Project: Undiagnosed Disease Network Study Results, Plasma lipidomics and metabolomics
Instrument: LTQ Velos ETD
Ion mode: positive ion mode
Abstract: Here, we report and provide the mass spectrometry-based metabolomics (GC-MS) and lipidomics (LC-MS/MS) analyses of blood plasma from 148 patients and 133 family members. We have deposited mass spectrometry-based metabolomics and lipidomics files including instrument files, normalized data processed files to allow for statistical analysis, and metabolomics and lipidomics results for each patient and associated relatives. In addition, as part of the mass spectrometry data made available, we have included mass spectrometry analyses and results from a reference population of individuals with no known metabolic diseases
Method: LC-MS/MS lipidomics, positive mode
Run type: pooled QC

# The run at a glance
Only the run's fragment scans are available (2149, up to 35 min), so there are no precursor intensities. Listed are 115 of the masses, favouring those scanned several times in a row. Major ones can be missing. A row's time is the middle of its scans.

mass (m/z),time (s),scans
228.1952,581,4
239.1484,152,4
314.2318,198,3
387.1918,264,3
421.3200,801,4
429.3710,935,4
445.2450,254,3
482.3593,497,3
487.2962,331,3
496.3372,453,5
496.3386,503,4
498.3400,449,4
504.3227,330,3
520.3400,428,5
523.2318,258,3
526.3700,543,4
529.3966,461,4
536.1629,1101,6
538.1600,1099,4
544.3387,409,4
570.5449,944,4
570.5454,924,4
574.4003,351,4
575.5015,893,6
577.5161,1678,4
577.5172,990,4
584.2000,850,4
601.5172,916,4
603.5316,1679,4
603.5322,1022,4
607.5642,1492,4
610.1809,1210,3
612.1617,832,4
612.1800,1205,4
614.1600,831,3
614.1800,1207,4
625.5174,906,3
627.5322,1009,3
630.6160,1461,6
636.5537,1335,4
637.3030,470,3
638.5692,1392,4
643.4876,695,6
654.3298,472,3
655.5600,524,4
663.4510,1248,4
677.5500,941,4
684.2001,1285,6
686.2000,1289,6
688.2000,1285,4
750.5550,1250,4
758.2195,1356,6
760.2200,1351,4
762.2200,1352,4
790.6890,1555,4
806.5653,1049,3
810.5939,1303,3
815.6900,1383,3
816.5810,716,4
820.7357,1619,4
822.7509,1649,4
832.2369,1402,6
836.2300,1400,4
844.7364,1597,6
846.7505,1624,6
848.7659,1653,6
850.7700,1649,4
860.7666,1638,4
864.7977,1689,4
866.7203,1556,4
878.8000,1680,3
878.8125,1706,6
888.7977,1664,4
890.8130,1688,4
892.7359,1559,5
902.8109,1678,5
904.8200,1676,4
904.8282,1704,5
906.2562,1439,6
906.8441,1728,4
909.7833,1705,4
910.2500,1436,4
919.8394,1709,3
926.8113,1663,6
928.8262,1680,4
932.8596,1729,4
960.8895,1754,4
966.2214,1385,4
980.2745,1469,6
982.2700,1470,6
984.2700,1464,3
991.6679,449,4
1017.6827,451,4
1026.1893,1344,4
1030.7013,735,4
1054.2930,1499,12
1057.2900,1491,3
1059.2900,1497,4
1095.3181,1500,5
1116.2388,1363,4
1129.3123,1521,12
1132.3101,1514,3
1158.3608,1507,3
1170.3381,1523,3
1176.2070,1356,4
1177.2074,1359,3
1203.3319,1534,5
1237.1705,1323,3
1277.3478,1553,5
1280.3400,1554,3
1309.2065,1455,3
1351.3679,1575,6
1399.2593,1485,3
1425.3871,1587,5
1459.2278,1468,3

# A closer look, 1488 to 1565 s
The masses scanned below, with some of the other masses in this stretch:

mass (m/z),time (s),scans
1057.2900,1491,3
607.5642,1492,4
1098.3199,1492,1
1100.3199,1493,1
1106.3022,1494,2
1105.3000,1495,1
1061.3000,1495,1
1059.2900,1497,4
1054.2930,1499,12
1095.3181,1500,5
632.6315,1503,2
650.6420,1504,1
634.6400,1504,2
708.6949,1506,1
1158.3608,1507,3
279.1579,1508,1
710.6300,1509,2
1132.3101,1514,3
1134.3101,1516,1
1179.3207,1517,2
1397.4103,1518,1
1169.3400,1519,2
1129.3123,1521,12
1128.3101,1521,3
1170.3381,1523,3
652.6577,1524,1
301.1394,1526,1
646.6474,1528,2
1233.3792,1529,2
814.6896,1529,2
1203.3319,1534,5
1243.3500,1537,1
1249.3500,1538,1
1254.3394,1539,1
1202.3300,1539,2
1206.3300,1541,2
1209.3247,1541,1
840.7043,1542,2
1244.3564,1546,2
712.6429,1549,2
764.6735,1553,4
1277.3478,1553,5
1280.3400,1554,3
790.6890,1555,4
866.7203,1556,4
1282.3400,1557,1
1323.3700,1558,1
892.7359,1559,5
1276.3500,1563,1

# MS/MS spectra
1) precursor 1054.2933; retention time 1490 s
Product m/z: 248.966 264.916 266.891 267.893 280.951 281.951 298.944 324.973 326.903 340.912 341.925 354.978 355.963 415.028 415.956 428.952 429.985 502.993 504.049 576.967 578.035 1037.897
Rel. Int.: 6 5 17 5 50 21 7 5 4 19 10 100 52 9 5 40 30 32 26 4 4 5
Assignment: Reads as siloxane background ion. A better scan would help confirm this.

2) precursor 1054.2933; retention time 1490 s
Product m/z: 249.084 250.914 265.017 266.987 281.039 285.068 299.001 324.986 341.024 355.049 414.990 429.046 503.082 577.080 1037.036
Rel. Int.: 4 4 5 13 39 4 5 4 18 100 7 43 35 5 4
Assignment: Reads as siloxane background ion. A better scan would help confirm this.

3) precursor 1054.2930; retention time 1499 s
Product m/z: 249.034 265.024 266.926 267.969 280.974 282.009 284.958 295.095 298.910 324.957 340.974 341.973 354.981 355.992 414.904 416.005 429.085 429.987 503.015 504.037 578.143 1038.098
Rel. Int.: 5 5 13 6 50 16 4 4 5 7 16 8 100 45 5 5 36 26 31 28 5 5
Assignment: Reads as siloxane background ion. A better scan would help confirm this.

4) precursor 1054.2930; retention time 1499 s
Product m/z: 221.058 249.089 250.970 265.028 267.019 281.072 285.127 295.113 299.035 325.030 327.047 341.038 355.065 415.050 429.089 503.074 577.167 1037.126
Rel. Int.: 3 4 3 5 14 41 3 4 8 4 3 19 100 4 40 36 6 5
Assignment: Reads as siloxane background ion. A better scan would help confirm this.

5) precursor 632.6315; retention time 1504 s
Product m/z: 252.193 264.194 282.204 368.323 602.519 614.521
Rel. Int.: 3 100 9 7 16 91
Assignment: Reads as inorganic or metal-containing ion.

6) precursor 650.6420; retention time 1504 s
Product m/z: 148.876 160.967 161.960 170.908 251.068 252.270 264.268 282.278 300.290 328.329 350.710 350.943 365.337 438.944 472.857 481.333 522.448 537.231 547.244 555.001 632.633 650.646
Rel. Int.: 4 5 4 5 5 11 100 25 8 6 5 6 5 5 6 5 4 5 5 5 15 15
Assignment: The fragments point to ceramide: Cer 18:1;O2/24:0, C42H83NO3, [M+H]+.
Fragment ions: 650.646 = C42H84NO3+ (precursor) | 632.633 = C42H82NO2+ | 300.290 = C18H38NO2+ | 282.278 = C18H36NO+ | 264.268 = C18H34N+

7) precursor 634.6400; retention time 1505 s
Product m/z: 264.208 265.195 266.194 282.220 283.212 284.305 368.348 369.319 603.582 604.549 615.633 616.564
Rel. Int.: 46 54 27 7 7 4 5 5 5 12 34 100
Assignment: Tentative composition C42H82NO2+. What was isolated is the M+2 isotope of that ion.

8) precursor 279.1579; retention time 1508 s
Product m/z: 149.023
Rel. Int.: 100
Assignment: Tentatively Dibutyl phthalate, CCCCOC(=O)c1ccccc1C(=O)OCCCC or a related isomer (C16H22O4, [M+H]+). Class: Benzene and substituted derivatives.
Fragment ions: 149.023 = C8H5O3+

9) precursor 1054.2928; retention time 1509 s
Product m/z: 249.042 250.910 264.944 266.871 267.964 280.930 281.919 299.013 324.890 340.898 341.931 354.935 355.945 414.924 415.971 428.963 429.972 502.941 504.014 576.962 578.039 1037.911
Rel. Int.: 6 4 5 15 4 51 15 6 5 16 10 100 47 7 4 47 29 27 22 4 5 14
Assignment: Reads as siloxane background ion. A better scan would help confirm this.

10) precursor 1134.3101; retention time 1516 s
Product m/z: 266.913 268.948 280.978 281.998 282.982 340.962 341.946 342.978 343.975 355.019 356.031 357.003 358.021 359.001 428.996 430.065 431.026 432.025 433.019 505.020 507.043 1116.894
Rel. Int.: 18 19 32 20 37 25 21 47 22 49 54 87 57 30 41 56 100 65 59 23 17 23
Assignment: Reads as siloxane background ion. A better scan would help confirm this.

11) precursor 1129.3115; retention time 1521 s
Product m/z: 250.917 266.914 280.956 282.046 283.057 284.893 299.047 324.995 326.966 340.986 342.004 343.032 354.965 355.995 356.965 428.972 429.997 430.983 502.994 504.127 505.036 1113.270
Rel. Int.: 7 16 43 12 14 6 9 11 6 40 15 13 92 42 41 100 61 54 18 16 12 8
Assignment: Reads as siloxane background ion. A better scan would help confirm this.

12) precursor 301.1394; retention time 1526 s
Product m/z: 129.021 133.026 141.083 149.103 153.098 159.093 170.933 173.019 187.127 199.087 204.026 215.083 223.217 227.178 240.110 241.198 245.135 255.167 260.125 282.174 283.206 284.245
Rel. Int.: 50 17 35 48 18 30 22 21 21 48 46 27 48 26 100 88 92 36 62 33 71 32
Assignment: Tentative composition C16H22NaO4+. A better scan would help confirm this.

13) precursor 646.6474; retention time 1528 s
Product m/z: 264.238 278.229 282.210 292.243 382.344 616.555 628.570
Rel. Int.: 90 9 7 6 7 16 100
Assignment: Tentative composition C43H84NO2+. A better scan would help confirm this. Much of the strong signal is not assigned to this ion.

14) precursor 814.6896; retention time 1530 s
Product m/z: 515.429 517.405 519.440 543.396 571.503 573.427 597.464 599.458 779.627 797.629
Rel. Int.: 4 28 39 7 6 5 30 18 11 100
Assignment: Tentative composition C51H92NO6+. Much of the strong signal is not assigned to this ion.

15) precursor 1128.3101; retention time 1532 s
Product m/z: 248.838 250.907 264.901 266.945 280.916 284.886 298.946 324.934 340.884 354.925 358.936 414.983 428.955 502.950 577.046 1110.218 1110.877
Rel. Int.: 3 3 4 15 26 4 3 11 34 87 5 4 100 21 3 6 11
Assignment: Reads as siloxane background ion. A better scan would help confirm this.

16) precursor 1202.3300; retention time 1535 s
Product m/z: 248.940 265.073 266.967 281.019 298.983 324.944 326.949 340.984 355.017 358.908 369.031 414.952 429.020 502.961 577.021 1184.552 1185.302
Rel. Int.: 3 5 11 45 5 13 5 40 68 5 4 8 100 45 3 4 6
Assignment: Reads as siloxane background ion. A better scan would help confirm this.

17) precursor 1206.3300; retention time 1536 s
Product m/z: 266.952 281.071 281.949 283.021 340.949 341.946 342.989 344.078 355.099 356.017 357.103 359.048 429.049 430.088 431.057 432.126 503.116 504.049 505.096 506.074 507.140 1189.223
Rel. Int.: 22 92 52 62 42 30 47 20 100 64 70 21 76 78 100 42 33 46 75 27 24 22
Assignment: Reads as siloxane background ion. A better scan would help confirm this.

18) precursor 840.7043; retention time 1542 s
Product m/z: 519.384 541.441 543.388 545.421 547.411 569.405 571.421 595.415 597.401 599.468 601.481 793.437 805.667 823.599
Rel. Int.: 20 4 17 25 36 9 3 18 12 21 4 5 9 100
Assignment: Tentative composition C53H94NO6+. Much of the strong signal is not assigned to this ion.

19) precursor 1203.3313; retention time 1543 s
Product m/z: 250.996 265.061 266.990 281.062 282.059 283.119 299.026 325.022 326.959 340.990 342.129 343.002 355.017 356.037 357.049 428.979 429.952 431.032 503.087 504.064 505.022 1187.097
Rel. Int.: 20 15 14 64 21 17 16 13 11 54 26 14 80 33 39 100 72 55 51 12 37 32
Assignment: Reads as siloxane background ion. A better scan would help confirm this.

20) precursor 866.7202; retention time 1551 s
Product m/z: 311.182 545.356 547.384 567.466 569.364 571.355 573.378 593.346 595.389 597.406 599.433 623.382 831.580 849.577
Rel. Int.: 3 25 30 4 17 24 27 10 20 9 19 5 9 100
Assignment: Tentative composition C55H96NO6+. Much of the strong signal is not assigned to this ion.

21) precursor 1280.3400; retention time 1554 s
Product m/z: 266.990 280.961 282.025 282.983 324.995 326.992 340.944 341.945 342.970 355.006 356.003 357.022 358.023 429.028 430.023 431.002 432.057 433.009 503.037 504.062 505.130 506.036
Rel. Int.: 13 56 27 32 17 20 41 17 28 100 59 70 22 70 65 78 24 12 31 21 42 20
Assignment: Reads as siloxane background ion. A better scan would help confirm this.

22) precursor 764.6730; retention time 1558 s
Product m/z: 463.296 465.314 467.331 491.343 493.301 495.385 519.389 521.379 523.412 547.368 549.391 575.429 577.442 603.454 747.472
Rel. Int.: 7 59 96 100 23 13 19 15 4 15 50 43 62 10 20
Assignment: Ion formula C47H90NO6+; adduct and structure open. A better scan would help confirm this. Much of the strong signal is not assigned to this ion.

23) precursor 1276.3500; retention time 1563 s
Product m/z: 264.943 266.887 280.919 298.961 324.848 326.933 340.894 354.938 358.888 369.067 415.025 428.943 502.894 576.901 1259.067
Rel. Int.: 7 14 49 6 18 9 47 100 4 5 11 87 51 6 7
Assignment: Reads as siloxane background ion. A better scan would help confirm this.

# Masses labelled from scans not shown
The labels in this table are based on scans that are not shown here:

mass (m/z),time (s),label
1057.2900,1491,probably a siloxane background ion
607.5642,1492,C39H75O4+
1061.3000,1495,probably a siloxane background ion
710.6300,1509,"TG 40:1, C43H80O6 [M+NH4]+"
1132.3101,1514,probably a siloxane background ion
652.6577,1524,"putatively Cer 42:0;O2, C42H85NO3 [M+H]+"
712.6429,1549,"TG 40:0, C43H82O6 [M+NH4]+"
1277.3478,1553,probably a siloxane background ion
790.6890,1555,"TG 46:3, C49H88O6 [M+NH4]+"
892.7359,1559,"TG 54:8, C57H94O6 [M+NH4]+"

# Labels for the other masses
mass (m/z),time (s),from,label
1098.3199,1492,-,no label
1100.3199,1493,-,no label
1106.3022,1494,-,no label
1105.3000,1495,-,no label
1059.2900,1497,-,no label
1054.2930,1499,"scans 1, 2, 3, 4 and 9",probably a siloxane background ion
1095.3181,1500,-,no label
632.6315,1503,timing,probably [M+H-H2O]+ of the molecule that gives 650.6420 (Cer 18:1;O2/24:0)
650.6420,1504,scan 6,"Cer 18:1;O2/24:0, C42H83NO3 [M+H]+"
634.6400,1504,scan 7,perhaps an isotope peak of C42H82NO2+
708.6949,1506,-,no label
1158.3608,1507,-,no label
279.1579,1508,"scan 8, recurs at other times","tentatively Dibutyl phthalate or an isomer, C16H22O4 [M+H]+, usually a lab contaminant (perhaps background, or a peak's tail)"
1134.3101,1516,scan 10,probably a siloxane background ion
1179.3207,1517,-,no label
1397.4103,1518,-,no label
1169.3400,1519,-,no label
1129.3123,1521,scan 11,probably a siloxane background ion
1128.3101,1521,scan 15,probably a siloxane background ion
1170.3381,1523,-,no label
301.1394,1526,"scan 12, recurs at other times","tentatively C16H22NaO4+ (perhaps background, or a peak's tail)"
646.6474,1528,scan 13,tentatively C43H84NO2+ (the spectrum may be mixed)
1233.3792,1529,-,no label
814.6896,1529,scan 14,tentatively C51H92NO6+ (the spectrum may be mixed)
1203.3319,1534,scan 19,probably a siloxane background ion
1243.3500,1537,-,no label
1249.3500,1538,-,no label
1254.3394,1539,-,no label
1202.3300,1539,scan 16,probably a siloxane background ion
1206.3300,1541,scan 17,probably a siloxane background ion
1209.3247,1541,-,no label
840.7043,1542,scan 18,tentatively C53H94NO6+ (the spectrum may be mixed)
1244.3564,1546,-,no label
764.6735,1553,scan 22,probably C47H90NO6+ (the spectrum may be mixed)
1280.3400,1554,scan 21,probably a siloxane background ion
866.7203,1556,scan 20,tentatively C55H96NO6+ (the spectrum may be mixed)
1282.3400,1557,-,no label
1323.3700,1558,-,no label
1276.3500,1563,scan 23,probably a siloxane background ion

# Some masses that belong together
- At 1504 s, 2 masses probably come from one molecule, Cer 18:1;O2/24:0 (C42H83NO3): 650.6420 [M+H]+ and 632.6315 [M+H-H2O]+.